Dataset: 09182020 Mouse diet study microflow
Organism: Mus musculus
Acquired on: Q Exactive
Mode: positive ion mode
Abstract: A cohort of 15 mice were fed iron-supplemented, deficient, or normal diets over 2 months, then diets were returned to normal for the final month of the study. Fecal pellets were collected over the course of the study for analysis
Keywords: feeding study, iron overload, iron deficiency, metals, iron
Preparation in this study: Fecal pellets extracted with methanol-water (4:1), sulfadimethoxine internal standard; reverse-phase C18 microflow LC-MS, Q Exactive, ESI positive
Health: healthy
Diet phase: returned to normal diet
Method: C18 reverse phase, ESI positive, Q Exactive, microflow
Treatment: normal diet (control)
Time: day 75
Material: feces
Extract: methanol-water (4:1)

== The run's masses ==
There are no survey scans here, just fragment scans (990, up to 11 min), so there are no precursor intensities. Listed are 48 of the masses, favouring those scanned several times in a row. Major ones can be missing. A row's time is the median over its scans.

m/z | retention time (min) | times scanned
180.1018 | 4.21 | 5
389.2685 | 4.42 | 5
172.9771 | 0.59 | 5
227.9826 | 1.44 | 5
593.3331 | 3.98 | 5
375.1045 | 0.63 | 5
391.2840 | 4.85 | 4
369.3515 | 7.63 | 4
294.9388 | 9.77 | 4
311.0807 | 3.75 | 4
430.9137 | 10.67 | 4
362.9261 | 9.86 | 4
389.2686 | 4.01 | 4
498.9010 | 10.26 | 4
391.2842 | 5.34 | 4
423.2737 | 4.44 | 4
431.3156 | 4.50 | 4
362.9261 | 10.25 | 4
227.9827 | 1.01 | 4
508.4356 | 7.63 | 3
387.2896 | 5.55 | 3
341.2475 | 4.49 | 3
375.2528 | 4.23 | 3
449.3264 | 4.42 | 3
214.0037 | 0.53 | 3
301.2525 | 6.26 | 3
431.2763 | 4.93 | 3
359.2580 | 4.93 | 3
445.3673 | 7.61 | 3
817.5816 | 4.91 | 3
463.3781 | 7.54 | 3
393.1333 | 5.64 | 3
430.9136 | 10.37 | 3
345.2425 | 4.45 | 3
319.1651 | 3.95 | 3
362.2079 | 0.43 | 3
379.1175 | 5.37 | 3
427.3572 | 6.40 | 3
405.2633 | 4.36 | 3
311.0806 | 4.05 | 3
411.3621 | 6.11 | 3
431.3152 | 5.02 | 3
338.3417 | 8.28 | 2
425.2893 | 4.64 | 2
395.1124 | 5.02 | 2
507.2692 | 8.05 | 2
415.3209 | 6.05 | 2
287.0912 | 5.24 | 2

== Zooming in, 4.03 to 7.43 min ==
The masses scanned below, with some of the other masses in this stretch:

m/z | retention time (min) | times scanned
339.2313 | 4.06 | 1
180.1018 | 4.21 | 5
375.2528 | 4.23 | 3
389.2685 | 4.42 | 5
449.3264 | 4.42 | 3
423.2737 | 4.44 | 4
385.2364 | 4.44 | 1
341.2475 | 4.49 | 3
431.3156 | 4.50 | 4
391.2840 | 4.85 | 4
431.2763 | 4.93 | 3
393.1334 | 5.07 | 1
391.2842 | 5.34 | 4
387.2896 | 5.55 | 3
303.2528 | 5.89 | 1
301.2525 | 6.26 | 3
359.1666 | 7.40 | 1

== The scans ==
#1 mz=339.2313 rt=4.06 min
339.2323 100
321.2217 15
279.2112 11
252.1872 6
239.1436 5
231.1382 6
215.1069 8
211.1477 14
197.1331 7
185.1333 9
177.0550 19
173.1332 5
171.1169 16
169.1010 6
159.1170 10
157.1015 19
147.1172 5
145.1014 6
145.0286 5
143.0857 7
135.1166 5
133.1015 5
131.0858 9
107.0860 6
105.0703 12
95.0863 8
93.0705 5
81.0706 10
Composition C23H31O2+; not identified further. Likely class: Steroids and steroid derivatives.
Assigned peaks:
- 339.2323 C23H31O2+ precursor
- 321.2217 C23H29O+ (loss of H2O)
- 279.2112 C21H27+ (loss of C2H4O2)
- 252.1872 C19H24+•
- 239.1436 C17H19O+ (loss of C6H12O)
- 231.1382 C15H19O2+ (loss of C8H12)
- 215.1069 C14H15O2+ (loss of C9H16)
- 211.1477 C16H19+ (loss of C7H12O2)
- 197.1331 C15H17+ (loss of C8H14O2)
- 185.1333 C14H17+ (loss of C9H14O2)
- 173.1332 C13H17+ (loss of C10H14O2)
- 171.1169 C13H15+ (loss of C10H16O2)
- 169.1010 C13H13+ (loss of C10H18O2)
- 159.1170 C12H15+ (loss of C11H16O2)
- 157.1015 C12H13+ (loss of C11H18O2)
- 147.1172 C11H15+ (loss of C12H16O2)
- 145.1014 C11H13+ (loss of C12H18O2)
- 145.0286 C9H5O2+ (loss of C14H26)
- 143.0857 C11H11+ (loss of C12H20O2)
- 133.1015 C10H13+
- 131.0858 C10H11+
- 107.0860 C8H11+
- 105.0703 C8H9+
- 95.0863 C7H11+
- 93.0705 C7H9+
- 81.0706 C6H9+

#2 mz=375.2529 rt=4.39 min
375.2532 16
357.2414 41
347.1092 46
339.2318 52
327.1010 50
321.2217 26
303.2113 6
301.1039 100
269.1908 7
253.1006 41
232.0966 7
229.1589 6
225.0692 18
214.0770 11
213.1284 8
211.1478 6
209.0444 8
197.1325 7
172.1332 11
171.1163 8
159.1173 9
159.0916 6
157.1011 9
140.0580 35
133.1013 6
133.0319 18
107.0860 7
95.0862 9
Tentative composition C23H35O4+. Some main peaks are unassigned, so the spectrum may be mixed.

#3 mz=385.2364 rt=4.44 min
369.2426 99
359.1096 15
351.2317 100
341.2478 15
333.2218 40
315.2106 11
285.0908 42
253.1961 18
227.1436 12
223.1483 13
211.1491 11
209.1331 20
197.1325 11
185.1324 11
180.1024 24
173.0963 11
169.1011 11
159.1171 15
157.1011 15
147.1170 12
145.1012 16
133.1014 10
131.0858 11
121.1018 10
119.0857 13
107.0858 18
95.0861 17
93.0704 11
Tentative composition C24H33O4+.

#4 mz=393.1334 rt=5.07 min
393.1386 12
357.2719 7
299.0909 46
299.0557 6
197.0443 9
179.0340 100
Ion C23H21O6+, likely [M+H]+ of C23H20O6; structure open. Likely class: Diarylheptanoids.
Ranked candidates for C23H20O6 [M+H]+:
- 7% COc1cc(O)c(Cc2ccccc2O)c(O)c1C(=O)C=Cc1ccc(O)cc1
- 4% COc1cc(O)c(Cc2ccccc2O)c2c1C(=O)CC(c1ccc(O)cc1)O2 (in silico)
- 4% Methylphelligrin B, COc1cc(O)c2c(c1Cc1ccccc1O)OC(c1ccc(O)cc1)CC2=O
- 85% other
Assigned peaks:
- 393.1386 C23H21O6+ precursor
- 299.0557 C16H11O6+ (loss of C7H10)
- 197.0443 C9H9O5+ (loss of C14H12O)
- 179.0340 C9H7O4+

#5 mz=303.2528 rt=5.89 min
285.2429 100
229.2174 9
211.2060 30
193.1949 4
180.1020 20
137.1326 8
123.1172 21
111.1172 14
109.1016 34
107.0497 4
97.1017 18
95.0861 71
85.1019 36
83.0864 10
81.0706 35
A weak lead: MG 14:0, C17H34O4, [M+H]+.
Assigned peaks:
- 285.2429 C17H33O3+ (loss of H2O)
- 229.2174 C14H29O2+ (loss of C3H6O2)
- 211.2060 C14H27O+ (loss of C3H8O3)
- 193.1949 C14H25+
- 137.1326 C10H17+
- 123.1172 C9H15+
- 111.1172 C8H15+ (loss of C9H20O4)
- 109.1016 C8H13+
- 107.0497 C7H7O+
- 97.1017 C7H13+
- 95.0861 C7H11+
- 85.1019 C6H13+
- 83.0864 C6H11+
- 81.0706 C6H9+

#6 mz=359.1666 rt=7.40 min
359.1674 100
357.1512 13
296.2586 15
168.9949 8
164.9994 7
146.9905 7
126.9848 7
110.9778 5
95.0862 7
Tentative composition C15H28NaO8+. This ion alone may not settle the call.

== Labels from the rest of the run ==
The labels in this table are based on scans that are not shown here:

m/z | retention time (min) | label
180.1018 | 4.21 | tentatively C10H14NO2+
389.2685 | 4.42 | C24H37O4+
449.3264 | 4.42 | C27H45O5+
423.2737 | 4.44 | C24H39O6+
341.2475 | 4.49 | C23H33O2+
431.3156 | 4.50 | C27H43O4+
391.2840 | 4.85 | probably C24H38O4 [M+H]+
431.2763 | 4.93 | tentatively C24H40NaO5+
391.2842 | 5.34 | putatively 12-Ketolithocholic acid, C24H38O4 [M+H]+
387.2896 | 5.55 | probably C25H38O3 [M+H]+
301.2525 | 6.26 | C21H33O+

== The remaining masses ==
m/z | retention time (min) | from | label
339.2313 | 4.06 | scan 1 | C23H31O2+
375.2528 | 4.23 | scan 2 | tentatively C23H35O4+ (the spectrum may be mixed)
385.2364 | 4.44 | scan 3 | tentatively C24H33O4+
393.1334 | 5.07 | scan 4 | probably C23H20O6 [M+H]+
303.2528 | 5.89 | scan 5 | tentatively MG 14:0, C17H34O4 [M+H]+
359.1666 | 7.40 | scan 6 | tentatively C15H28NaO8+